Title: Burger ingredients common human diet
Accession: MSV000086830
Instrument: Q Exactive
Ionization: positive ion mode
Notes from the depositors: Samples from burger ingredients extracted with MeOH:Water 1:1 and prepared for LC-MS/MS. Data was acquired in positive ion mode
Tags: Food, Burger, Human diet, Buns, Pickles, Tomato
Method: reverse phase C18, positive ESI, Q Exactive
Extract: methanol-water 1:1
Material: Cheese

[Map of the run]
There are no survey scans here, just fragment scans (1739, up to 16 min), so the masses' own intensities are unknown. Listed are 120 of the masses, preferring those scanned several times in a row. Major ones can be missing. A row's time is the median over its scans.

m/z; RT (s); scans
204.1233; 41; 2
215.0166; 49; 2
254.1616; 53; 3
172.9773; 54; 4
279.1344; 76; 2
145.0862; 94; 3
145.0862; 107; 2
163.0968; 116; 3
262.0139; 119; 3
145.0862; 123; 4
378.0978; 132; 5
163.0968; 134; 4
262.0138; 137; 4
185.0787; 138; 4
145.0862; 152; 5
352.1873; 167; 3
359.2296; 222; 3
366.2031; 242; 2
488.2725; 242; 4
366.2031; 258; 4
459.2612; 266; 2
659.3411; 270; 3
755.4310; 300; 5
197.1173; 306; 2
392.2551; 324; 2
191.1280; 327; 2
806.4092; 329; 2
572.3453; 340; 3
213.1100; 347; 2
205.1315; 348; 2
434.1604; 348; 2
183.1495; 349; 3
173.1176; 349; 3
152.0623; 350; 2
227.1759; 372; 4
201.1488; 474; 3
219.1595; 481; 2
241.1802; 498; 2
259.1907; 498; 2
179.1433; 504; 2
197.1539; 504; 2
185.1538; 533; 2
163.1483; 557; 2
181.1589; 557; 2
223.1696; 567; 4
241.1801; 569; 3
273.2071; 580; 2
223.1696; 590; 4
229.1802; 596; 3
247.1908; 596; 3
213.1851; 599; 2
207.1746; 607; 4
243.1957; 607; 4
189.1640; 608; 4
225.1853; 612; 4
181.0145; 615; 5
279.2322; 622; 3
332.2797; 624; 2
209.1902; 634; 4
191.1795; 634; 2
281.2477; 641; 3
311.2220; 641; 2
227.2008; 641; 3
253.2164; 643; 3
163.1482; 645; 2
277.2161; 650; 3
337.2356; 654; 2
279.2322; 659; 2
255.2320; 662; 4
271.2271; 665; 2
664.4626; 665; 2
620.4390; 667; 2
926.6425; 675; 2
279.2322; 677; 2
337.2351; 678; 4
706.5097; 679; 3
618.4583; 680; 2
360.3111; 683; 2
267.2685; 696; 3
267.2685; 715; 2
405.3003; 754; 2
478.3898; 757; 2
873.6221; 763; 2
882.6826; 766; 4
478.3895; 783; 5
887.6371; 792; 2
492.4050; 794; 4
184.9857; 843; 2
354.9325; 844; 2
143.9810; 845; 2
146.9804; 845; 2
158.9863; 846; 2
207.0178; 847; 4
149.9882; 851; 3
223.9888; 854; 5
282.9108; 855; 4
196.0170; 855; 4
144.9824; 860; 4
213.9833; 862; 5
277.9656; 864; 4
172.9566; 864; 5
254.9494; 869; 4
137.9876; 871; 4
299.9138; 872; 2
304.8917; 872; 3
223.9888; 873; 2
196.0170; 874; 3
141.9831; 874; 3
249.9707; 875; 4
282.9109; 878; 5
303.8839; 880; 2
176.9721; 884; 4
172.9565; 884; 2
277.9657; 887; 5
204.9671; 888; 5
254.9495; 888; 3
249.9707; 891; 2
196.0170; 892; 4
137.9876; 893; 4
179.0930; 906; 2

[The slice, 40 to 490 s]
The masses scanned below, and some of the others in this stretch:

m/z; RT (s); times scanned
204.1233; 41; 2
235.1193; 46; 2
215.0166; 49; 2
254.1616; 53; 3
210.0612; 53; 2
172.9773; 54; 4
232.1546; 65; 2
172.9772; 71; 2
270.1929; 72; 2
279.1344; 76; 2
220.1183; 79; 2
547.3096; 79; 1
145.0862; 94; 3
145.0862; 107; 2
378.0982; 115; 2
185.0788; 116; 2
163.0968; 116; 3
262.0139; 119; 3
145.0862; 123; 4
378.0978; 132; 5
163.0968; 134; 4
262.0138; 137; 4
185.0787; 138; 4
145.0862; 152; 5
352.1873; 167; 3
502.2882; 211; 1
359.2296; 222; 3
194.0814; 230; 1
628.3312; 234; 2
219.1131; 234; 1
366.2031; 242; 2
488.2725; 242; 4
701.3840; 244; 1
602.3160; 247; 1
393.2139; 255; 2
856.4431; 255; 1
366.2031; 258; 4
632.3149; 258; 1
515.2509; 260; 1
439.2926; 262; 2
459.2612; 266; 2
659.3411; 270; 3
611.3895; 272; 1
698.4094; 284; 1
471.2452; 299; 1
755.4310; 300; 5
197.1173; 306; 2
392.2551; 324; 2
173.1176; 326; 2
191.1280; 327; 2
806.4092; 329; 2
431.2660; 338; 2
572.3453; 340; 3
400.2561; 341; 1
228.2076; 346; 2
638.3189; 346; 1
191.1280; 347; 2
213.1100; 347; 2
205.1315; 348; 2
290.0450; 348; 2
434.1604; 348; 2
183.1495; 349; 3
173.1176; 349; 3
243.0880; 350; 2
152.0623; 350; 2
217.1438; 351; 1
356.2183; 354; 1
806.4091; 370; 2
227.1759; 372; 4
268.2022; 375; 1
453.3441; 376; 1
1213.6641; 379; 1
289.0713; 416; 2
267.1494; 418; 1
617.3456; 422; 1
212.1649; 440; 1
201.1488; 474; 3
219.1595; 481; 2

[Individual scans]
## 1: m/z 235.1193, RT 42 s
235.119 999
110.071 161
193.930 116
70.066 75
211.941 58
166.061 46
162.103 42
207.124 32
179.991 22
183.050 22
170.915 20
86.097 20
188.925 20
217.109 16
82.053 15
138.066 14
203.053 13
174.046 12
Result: [M+H]+ of C11H14N4O2, probably Cyclo(his-pro), O=C1C(Cc2cnc[nH]2)N=C(O)C2CCCN12. Likely class: Carboxylic acids and derivatives.
Ranked candidates for C11H14N4O2 [M+H]+:
  Cyclo(his-pro), O=C1C(Cc2cnc[nH]2)N=C(O)C2CCCN12 0.75
  other 0.25
Peaks:
  70.066: C4H8N+ pyrrolinium (proline/pyrrolidine immonium)
  86.097: C5H12N+
  110.071: C5H8N3+ histidine immonium
  138.066: C6H8N3O+ loss of C5H7NO
  162.103: C9H12N3+ loss of C2H3NO2
  166.061: C7H8N3O2+ loss of C4H7N
  207.124: C10H15N4O+ loss of CO
  217.109: C11H13N4O+ loss of H2O
  235.119: C11H15N4O2+ (precursor)

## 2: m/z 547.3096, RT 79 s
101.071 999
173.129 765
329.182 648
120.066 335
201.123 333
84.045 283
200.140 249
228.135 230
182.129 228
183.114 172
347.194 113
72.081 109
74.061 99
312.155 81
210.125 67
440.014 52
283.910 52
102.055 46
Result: Likely formula C23H42N6O9 ([M+H]+, ion C23H43N6O9+). Likely class: Carboxylic acids and derivatives.
Ranked candidates for C23H42N6O9 [M+H]+:
  CC(C)C(NC(=O)C(CCC(N)=O)NC(=O)C(NC(=O)C(N)C(C)O)C(C)C)C(=O)NC(C(=O)O)C(C)O (in silico) 0.18
  other 0.82
Peaks:
  72.081: C4H10N+
  74.061: C3H8NO+
  84.045: C4H6NO+
  101.071: C4H9N2O+
  102.055: C4H8NO2+
  120.066: C4H10NO3+
  173.129: C8H17N2O2+
  182.129: C9H16N3O+
  183.114: C9H15N2O2+
  200.140: C9H18N3O2+
  201.123: C9H17N2O3+
  228.135: C10H18N3O3+
  347.194: C14H27N4O6+

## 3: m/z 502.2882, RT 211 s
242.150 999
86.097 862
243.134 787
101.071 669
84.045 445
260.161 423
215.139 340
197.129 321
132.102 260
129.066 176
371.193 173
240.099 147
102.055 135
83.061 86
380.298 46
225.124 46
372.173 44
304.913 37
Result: Composition C22H40N5O8+; not identified further.
Peaks:
  83.061: C4H7N2+
  84.045: C4H6NO+
  86.097: C5H12N+
  101.071: C4H9N2O+
  102.055: C4H8NO2+
  129.066: C5H9N2O2+
  132.102: C6H14NO2+
  197.129: C10H17N2O2+
  215.139: C10H19N2O3+
  225.124: C11H17N2O3+
  240.099: C10H14N3O4+
  242.150: C11H20N3O3+
  243.134: C11H19N2O4+
  260.161: C11H22N3O4+
  371.193: C16H27N4O6+

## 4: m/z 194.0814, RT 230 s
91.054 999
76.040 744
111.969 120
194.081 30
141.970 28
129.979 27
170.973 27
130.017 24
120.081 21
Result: Best structure, with high confidence: Phenylacetylglycine, O=C(O)CNC(=O)Cc1ccccc1 (C10H11NO3, [M+H]+). Likely class: Carboxylic acids and derivatives.
Ranked candidates for C10H11NO3 [M+H]+:
  Phenylacetylglycine, O=C(O)CNC(=O)Cc1ccccc1 0.90
  other 0.10
Peaks:
  76.040: C2H6NO2+
  91.054: C7H7+ benzyl/tropylium
  194.081: C10H12NO3+ (precursor)

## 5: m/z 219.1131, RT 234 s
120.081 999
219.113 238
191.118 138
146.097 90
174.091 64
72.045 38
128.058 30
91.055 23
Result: Composition C12H15N2O2+; not identified further.
Ranked candidates for C12H14N2O2 [M+H]+:
  Cyclo(L-Phe-Ala), CC1NC(=O)C(Cc2ccccc2)NC1=O 0.46
  other 0.54
Peaks:
  120.081: C8H10N+ loss of C4H5NO2
  146.097: C10H12N+ loss of C2H3NO2
  174.091: C11H12NO+ loss of CH3NO
  191.118: C11H15N2O+ loss of CO
  219.113: C12H15N2O2+ (precursor)

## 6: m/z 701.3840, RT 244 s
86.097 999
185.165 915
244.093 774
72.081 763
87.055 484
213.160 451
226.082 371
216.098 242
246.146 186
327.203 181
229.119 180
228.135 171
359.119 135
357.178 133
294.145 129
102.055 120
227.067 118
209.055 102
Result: Likely formula C30H52N8O11 ([M+H]+, ion C30H53N8O11+). Likely class: Carboxylic acids and derivatives.
Peaks:
  72.081: C4H10N+
  86.097: C5H12N+
  87.055: C3H7N2O+
  102.055: C4H8NO2+
  185.165: C10H21N2O+
  209.055: C9H9N2O4+
  213.160: C11H21N2O2+
  216.098: C8H14N3O4+
  226.082: C9H12N3O4+
  228.135: C10H18N3O3+
  229.119: C10H17N2O4+
  244.093: C9H14N3O5+
  294.145: C14H20N3O4+

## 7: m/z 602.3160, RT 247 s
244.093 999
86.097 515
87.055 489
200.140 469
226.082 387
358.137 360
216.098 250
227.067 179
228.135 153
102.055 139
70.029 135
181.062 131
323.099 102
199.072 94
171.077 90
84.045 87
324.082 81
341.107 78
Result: Likely formula C25H43N7O10 ([M+H]+, ion C25H44N7O10+).
Peaks:
  70.029: C3H4NO+
  84.045: C4H6NO+
  86.097: C5H12N+
  87.055: C3H7N2O+
  102.055: C4H8NO2+
  171.077: C7H11N2O3+
  181.062: C8H9N2O3+
  199.072: C8H11N2O4+
  200.140: C9H18N3O2+
  216.098: C8H14N3O4+
  226.082: C9H12N3O4+
  227.067: C9H11N2O5+
  228.135: C10H18N3O3+
  244.093: C9H14N3O5+
  323.099: C13H15N4O6+
  358.137: C13H20N5O7+

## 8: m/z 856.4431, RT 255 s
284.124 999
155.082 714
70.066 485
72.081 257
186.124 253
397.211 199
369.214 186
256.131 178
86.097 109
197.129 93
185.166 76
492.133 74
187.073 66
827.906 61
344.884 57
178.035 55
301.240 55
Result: Likely formula C37H61N9O14 ([M+H]+, ion C37H62N9O14+).
Peaks:
  70.066: C4H8N+
  72.081: C4H10N+
  86.097: C5H12N+
  155.082: C7H11N2O2+
  178.035: C5H8NO6+
  185.166: C10H21N2O+
  186.124: C8H16N3O2+
  187.073: C8H7N6+
  197.129: C10H17N2O2+
  284.124: C12H18N3O5+
  301.240: C18H29N4+
  397.211: C19H25N8O2+
  492.133: C15H22N7O12+

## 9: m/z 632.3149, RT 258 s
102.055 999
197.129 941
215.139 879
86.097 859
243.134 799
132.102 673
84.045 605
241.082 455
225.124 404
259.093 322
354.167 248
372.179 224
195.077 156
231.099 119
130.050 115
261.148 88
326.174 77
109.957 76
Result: Likely formula C27H45N5O12 ([M+H]+, ion C27H46N5O12+).
Peaks:
  84.045: C4H6NO+
  86.097: C5H12N+
  102.055: C4H8NO2+
  130.050: C5H8NO3+
  132.102: C6H14NO2+
  195.077: C9H11N2O3+
  197.129: C10H17N2O2+
  215.139: C10H19N2O3+
  225.124: C11H17N2O3+
  241.082: C10H13N2O5+
  243.134: C11H19N2O4+
  259.093: C10H15N2O6+
  354.167: C16H24N3O6+
  372.179: C18H28O8+•

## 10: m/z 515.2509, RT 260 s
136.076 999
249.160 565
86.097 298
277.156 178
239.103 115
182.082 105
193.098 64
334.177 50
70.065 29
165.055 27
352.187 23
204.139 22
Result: Likely formula C26H34N4O7 ([M+H]+, ion C26H35N4O7+). Likely class: Polypeptides.
Ranked candidates for C26H34N4O7 [M+H]+:
  CC(C)CC(NC(=O)C(N)Cc1ccc(O)cc1)C(=O)NCC(=O)NC(Cc1ccc(O)cc1)C(=O)O (in silico) 0.20
  other 0.80
Peaks:
  86.097: C5H12N+
  136.076: C8H10NO+
  182.082: C9H12NO3+
  193.098: C10H13N2O2+
  239.103: C11H15N2O4+
  249.160: C14H21N2O2+
  277.156: C15H21N2O3+
  334.177: C17H24N3O4+

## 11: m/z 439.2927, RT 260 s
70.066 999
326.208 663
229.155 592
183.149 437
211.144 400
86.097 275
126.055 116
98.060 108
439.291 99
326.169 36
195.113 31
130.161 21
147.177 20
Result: Likely formula C22H38N4O5 ([M+H]+, ion C22H39N4O5+). Likely class: Polypeptides.
Ranked candidates for C22H38N4O5 [M+H]+:
  CC(C)CC(N)C(=O)N1CCCC1C(=O)N1CCCC1C(=O)NC(CC(C)C)C(=O)O 0.04
  CCC(C)C(NC(=O)C1CCCN1C(=O)C1CCCN1C(=O)C(N)CC(C)C)C(=O)O (in silico) 0.04
  CCC(C)C(N)C(=O)N1CCCC1C(=O)N1CCCC1C(=O)NC(C(=O)O)C(C)CC (in silico) 0.03
  CCC(C)C(N)C(=O)N1CCCC1C(=O)N1CCCC1C(=O)NC(CC(C)C)C(=O)O (in silico) 0.03
  other 0.86
Peaks:
  70.066: C4H8N+
  86.097: C5H12N+
  98.060: C5H8NO+
  126.055: C6H8NO2+
  183.149: C10H19N2O+
  211.144: C11H19N2O2+
  229.155: C11H21N2O3+
  326.208: C16H28N3O4+
  439.291: C22H39N4O5+ (precursor)

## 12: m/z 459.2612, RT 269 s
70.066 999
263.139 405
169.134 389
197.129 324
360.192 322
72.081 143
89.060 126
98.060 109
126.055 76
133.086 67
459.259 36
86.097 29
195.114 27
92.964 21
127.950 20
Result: Likely formula C24H34N4O5 ([M+H]+, ion C24H35N4O5+).
Ranked candidates for C24H34N4O5 [M+H]+:
  CC(C)C(N)C(=O)N1CCCC1C(=O)N1CCCC1C(=O)NC(Cc1ccccc1)C(=O)O (in silico) 0.22
  other 0.78
Peaks:
  70.066: C4H8N+
  72.081: C4H10N+
  98.060: C5H8NO+
  126.055: C6H8NO2+
  169.134: C9H17N2O+
  197.129: C10H17N2O2+
  263.139: C14H19N2O3+
  360.192: C19H26N3O4+ loss of C5H9NO
  459.259: C24H35N4O5+ (precursor)

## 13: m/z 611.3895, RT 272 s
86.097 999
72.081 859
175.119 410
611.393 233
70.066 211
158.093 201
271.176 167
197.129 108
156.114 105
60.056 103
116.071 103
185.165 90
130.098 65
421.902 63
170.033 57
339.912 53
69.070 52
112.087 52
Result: Likely formula C28H50N8O7 ([M+H]+, ion C28H51N8O7+).
Ranked candidates for C28H50N8O7 [M+H]+:
  CCC(C)C(NC(=O)C1CCC(=O)N1)C(=O)NC(C(=O)NC(C(=O)NC(CCCNC(=N)N)C(=O)O)C(C)CC)C(C)C (in silico) 0.09
  CCC(C)C(NC(=O)C1CCC(=O)N1)C(=O)NC(C(=O)NC(CC(C)C)C(=O)NC(CCCNC(=N)N)C(=O)O)C(C)C (in silico) 0.05
  other 0.86
Peaks:
  69.070: C5H9+
  70.066: C4H8N+
  72.081: C4H10N+
  86.097: C5H12N+
  112.087: C5H10N3+
  116.071: C5H10NO2+
  130.098: C5H12N3O+
  156.114: C7H14N3O+
  158.093: C6H12N3O2+
  175.119: C6H15N4O2+
  185.165: C10H21N2O+
  197.129: C10H17N2O2+
  271.176: C12H23N4O3+
  611.393: C28H51N8O7+ (precursor)

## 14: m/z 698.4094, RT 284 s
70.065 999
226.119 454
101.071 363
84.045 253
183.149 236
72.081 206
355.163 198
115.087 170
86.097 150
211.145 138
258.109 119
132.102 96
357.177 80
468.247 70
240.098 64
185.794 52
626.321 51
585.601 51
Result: Likely formula C32H55N7O10 ([M+H]+, ion C32H56N7O10+). Likely class: Carboxylic acids and derivatives.
Peaks:
  70.065: C4H8N+
  72.081: C4H10N+
  84.045: C4H6NO+
  86.097: C5H12N+
  101.071: C4H9N2O+
  115.087: C5H11N2O+
  132.102: C6H14NO2+
  183.149: C10H19N2O+
  211.145: C11H19N2O2+
  226.119: C10H16N3O3+
  240.098: C10H14N3O4+
  258.109: C10H16N3O5+
  468.247: C21H34N5O7+

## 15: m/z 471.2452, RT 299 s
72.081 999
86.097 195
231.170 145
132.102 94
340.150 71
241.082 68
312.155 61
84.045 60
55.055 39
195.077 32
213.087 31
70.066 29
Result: Composition C21H35N4O8+; not identified further.
Peaks:
  72.081: C4H10N+
  84.045: C4H6NO+
  86.097: C5H12N+
  132.102: C6H14NO2+
  231.170: C11H23N2O3+
  241.082: C10H13N2O5+
  312.155: C14H22N3O5+
  340.150: C15H22N3O6+

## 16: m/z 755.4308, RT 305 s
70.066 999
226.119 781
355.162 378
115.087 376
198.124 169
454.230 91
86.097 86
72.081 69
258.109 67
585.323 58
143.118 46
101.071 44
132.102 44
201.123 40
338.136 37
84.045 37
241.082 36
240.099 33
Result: Likely formula C34H58N8O11 ([M+H]+, ion C34H59N8O11+).
Peaks:
  70.066: C4H8N+
  72.081: C4H10N+
  86.097: C5H12N+
  101.071: C4H9N2O+
  115.087: C5H11N2O+
  132.102: C6H14NO2+
  143.118: C7H15N2O+
  198.124: C9H16N3O2+
  226.119: C10H16N3O3+
  258.109: C10H16N3O5+

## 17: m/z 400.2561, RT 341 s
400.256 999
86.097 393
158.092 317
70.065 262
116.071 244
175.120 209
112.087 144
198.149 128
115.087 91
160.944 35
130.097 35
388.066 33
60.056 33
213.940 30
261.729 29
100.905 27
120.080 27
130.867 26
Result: Likely formula C18H33N5O5 ([M+H]+, ion C18H34N5O5+).
Peaks:
  70.065: C4H8N+
  86.097: C5H12N+
  112.087: C5H10N3+
  115.087: C5H11N2O+
  116.071: C5H10NO2+
  120.080: C8H10N+
  130.097: C5H12N3O+
  158.092: C6H12N3O2+
  175.120: C6H15N4O2+
  198.149: C11H20NO2+
  400.256: C18H34N5O5+ (precursor)

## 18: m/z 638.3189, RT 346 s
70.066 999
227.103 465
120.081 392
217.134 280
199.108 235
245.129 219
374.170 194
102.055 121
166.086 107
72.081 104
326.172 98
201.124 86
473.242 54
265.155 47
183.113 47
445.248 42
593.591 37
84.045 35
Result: Likely formula C33H43N5O8 ([M+H]+, ion C33H44N5O8+).
Ranked candidates for C33H43N5O8 [M+H]+:
  CC(C)C(NC(=O)C(CCC(=O)O)NC(=O)C1CCCN1C(=O)C(N)Cc1ccccc1)C(=O)NC(Cc1ccccc1)C(=O)O (in silico) 0.19
  other 0.81
Peaks:
  70.066: C4H8N+
  72.081: C4H10N+
  102.055: C4H8NO2+
  120.081: C8H10N+
  166.086: C9H12NO2+
  183.113: C9H15N2O2+
  199.108: C9H15N2O3+
  201.124: C9H17N2O3+
  217.134: C13H17N2O+
  227.103: C10H15N2O4+
  245.129: C14H17N2O2+
  265.155: C14H21N2O3+
  326.172: C15H24N3O5+
  374.170: C16H26N2O8+•

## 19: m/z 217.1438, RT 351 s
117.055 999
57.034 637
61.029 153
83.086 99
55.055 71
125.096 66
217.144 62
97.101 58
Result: Likely formula C11H20O4 ([M+H]+, ion C11H21O4+).
Peaks:
  55.055: C4H7+
  57.034: C3H5O+
  61.029: C2H5O2+
  83.086: C6H11+
  97.101: C7H13+
  117.055: C5H9O3+
  125.096: C8H13O+ loss of C3H8O3
  217.144: C11H21O4+ (precursor)

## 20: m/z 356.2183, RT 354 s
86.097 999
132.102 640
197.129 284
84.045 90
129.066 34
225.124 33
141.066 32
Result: Composition C17H30N3O5+; not identified further.
Peaks:
  84.045: C4H6NO+
  86.097: C5H12N+
  132.102: C6H14NO2+
  197.129: C10H17N2O2+

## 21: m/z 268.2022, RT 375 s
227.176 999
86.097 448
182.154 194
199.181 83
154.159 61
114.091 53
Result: Composition C14H26N3O2+; not identified further. Another ion of the same compound would help confirm this.
Peaks:
  86.097: C5H12N+
  114.091: C6H12NO+
  154.159: C10H20N+
  182.154: C11H20NO+ loss of C3H6N2O
  199.181: C11H23N2O+ loss of C3H3NO
  227.176: C12H23N2O2+ loss of C2H3N

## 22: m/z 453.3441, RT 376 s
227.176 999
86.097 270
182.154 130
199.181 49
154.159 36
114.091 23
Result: Composition C24H45N4O4+; not identified further. Likely class: Carboxylic acids and derivatives.
Peaks:
  86.097: C5H12N+
  182.154: C11H20NO+
  199.181: C11H23N2O+
  227.176: C12H23N2O2+

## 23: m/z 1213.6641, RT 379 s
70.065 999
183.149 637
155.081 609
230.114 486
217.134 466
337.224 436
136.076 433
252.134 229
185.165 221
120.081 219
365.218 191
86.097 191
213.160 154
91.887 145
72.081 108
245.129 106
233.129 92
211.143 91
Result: Likely formula C61H88N12O14 ([M+H]+, ion C61H89N12O14+).
Ranked candidates for C61H88N12O14 [M+H]+:
  CCC(C)C(NC(=O)C1CCCN1C(=O)CNC(=O)C1CCCN1C(=O)C(Cc1ccccc1)NC(=O)C1CCCN1C(=O)C(Cc1ccc(O)cc1)NC(=O)C(NC(=O)C(N)CC(C)C)C(C)C)C(=O)N1CCCC1C(=O)NC(CC(N)=O)C(=O)O 0.49
  other 0.51
Peaks:
  70.065: C4H8N+
  72.081: C4H10N+
  86.097: C5H12N+
  120.081: C8H10N+
  136.076: C8H10NO+
  155.081: C7H11N2O2+
  183.149: C10H19N2O+
  185.165: C10H21N2O+
  213.160: C11H21N2O2+
  217.134: C13H17N2O+
  230.114: C9H16N3O4+
  233.129: C13H17N2O2+
  245.129: C14H17N2O2+
  252.134: C12H18N3O3+

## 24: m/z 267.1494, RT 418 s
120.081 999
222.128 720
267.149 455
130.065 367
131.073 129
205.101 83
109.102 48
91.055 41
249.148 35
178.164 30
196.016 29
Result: Composition C17H19N2O+; not identified further.
Peaks:
  91.055: C7H7+
  109.102: C8H13+
  120.081: C8H10N+
  130.065: C9H8N+
  131.073: C9H9N+•
  205.101: C16H13+ loss of CH6N2O
  222.128: C16H16N+ loss of CH3NO
  267.149: C17H19N2O+ (precursor)

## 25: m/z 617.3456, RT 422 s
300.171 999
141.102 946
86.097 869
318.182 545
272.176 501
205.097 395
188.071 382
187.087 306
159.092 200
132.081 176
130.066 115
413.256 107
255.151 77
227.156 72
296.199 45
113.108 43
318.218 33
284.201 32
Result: Likely formula C34H44N6O5 ([M+H]+, ion C34H45N6O5+).
Ranked candidates for C34H44N6O5 [M+H]+:
  CCC(C)C(NC(=O)C(CC(C)C)NC(=O)C(N)Cc1c[nH]c2ccccc12)C(=O)NC(Cc1c[nH]c2ccccc12)C(=O)O 0.08
  CC(C)CC(N)C(=O)NC(Cc1c[nH]c2ccccc12)C(=O)NC(CC(C)C)C(=O)NC(Cc1c[nH]c2ccccc12)C(=O)O (in silico) 0.04
  other 0.88
Peaks:
  86.097: C5H12N+
  113.108: C6H13N2+
  130.066: C9H8N+
  132.081: C9H10N+
  141.102: C7H13N2O+
  159.092: C10H11N2+
  187.087: C11H11N2O+
  188.071: C11H10NO2+
  205.097: C11H13N2O2+
  227.156: C15H19N2+
  272.176: C16H22N3O+
  300.171: C17H22N3O2+
  318.182: C17H24N3O3+
  413.256: C23H33N4O3+

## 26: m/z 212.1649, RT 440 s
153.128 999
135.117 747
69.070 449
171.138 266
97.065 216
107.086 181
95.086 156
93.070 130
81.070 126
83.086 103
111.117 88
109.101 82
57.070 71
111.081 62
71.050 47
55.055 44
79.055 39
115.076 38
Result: Ion formula probably C12H22NO2+.
Peaks:
  55.055: C4H7+
  57.070: C4H9+
  69.070: C5H9+
  71.050: C4H7O+
  81.070: C6H9+
  83.086: C6H11+
  93.070: C7H9+
  95.086: C7H11+
  97.065: C6H9O+
  107.086: C8H11+
  109.101: C8H13+
  111.081: C7H11O+
  111.117: C8H15+
  135.117: C10H15+ loss of C2H7NO2
  153.128: C10H17O+ loss of C2H5NO
  171.138: C10H19O2+ loss of C2H3N

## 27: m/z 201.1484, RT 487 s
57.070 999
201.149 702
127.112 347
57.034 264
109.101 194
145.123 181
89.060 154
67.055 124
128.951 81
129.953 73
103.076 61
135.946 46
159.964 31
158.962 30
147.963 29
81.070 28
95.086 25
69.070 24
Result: Composition C11H21O3+; not identified further.
Peaks:
  57.034: C3H5O+
  57.070: C4H9+
  67.055: C5H7+
  103.076: C5H11O2+ loss of C6H10O
  109.101: C8H13+ loss of C3H8O3
  127.112: C8H15O+ loss of C3H6O2
  145.123: C8H17O2+ loss of C3H4O
  201.149: C11H21O3+ (precursor)

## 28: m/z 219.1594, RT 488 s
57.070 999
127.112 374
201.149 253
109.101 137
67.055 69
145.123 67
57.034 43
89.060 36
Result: MG 8:0, C11H22O4, [M+H]+ (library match).
Peaks:
  57.034: C3H5O+
  57.070: C4H9+
  67.055: C5H7+
  89.060: C4H9O2+
  109.101: C8H13+
  127.112: C8H15O+ loss of C3H8O3
  145.123: C8H17O2+ loss of C3H6O2
  201.149: C11H21O3+ loss of H2O

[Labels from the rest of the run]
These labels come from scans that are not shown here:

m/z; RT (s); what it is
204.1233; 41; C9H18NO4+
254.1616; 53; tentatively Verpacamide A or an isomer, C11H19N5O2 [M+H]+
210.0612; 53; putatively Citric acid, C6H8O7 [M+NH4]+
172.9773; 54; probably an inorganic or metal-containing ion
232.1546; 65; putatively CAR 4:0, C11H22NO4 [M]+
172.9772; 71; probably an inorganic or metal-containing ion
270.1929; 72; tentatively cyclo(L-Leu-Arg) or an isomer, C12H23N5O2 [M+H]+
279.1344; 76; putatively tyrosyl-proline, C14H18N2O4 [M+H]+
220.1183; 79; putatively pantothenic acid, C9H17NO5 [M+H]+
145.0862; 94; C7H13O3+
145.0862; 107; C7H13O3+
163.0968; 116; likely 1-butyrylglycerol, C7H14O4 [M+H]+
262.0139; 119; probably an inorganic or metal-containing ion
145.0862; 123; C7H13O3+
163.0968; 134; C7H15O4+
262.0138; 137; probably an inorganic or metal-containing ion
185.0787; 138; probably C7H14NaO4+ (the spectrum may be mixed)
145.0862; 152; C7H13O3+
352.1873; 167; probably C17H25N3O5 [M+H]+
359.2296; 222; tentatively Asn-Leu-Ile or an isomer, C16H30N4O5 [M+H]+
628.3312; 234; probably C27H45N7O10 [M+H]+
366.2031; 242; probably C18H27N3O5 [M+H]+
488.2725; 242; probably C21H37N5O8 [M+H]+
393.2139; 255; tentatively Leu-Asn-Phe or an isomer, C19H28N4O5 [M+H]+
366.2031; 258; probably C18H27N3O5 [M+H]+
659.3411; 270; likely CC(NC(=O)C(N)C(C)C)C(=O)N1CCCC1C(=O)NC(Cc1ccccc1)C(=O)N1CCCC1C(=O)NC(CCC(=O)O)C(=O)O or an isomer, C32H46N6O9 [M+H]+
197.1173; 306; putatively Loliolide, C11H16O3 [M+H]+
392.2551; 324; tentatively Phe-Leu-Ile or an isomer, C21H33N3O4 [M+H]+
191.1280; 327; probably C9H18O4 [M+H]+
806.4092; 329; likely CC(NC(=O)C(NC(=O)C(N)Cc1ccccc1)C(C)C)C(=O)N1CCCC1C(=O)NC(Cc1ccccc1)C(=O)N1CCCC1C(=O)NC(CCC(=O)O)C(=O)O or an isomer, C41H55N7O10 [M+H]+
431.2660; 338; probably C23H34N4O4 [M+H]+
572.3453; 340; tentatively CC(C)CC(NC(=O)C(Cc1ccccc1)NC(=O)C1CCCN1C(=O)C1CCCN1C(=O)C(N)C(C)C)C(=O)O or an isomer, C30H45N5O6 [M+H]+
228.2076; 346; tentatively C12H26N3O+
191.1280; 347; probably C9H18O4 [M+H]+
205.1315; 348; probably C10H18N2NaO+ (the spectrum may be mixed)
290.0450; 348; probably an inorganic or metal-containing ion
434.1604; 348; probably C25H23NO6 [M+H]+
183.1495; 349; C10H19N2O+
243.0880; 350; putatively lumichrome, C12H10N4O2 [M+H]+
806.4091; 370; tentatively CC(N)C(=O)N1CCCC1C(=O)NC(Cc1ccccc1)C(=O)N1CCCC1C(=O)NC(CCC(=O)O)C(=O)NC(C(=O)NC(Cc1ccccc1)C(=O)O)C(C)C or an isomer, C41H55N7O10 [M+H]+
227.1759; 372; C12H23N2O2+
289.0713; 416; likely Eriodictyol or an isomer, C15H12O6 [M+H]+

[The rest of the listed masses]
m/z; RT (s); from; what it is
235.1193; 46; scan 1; likely Cyclo(his-pro), C11H14N4O2 [M+H]+
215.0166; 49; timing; probably [M+Na]+ of the molecule that gives 210.0612 (putatively Citric acid)
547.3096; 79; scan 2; probably C23H42N6O9 [M+H]+
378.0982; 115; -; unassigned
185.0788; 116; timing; probably [M+Na]+ of the molecule that gives 163.0968 (likely 1-butyrylglycerol)
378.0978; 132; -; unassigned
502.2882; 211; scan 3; C22H40N5O8+
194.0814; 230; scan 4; Phenylacetylglycine, C10H11NO3 [M+H]+
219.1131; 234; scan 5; C12H15N2O2+
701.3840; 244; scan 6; probably C30H52N8O11 [M+H]+
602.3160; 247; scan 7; probably C25H43N7O10 [M+H]+
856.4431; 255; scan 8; probably C37H61N9O14 [M+H]+
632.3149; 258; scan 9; probably C27H45N5O12 [M+H]+
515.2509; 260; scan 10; probably C26H34N4O7 [M+H]+
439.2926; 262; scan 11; probably C22H38N4O5 [M+H]+
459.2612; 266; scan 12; probably C24H34N4O5 [M+H]+
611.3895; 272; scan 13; probably C28H50N8O7 [M+H]+
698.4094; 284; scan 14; probably C32H55N7O10 [M+H]+
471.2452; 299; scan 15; C21H35N4O8+
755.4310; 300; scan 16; probably C34H58N8O11 [M+H]+
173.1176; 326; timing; probably [M+H-H2O]+ of the molecule that gives 191.1280 (C9H18O4)
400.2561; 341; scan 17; probably C18H33N5O5 [M+H]+
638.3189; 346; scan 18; probably C33H43N5O8 [M+H]+
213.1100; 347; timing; probably [M+Na]+ of the molecule that gives 191.1280 (C9H18O4)
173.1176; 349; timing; probably [M+H-H2O]+ of the molecule that gives 191.1280 (C9H18O4)
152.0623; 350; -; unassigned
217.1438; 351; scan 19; probably C11H20O4 [M+H]+
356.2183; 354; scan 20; C17H30N3O5+
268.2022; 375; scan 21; probably C14H26N3O2+
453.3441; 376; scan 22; C24H45N4O4+
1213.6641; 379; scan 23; probably C61H88N12O14 [M+H]+
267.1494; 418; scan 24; C17H19N2O+
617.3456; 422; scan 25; probably C34H44N6O5 [M+H]+
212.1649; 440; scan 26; tentatively C12H22NO2+
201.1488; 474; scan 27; C11H21O3+
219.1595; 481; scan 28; putatively MG 8:0, C11H22O4 [M+H]+

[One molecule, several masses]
- At 53 s, 2 masses probably come from one molecule, putatively Citric acid (C6H8O7): 210.0612 [M+NH4]+ and 215.0166 [M+Na]+.
- At 116 s, 2 masses probably come from one molecule, likely 1-butyrylglycerol (C7H14O4): 163.0968 [M+H]+ and 185.0788 [M+Na]+.
- At 327 s, 2 masses probably come from one molecule, C9H18O4: 191.1280 [M+H]+ and 173.1176 [M+H-H2O]+.
- At 347 s, 3 masses probably come from one molecule, C9H18O4: 191.1280 [M+H]+, 213.1100 [M+Na]+ and 173.1176 [M+H-H2O]+.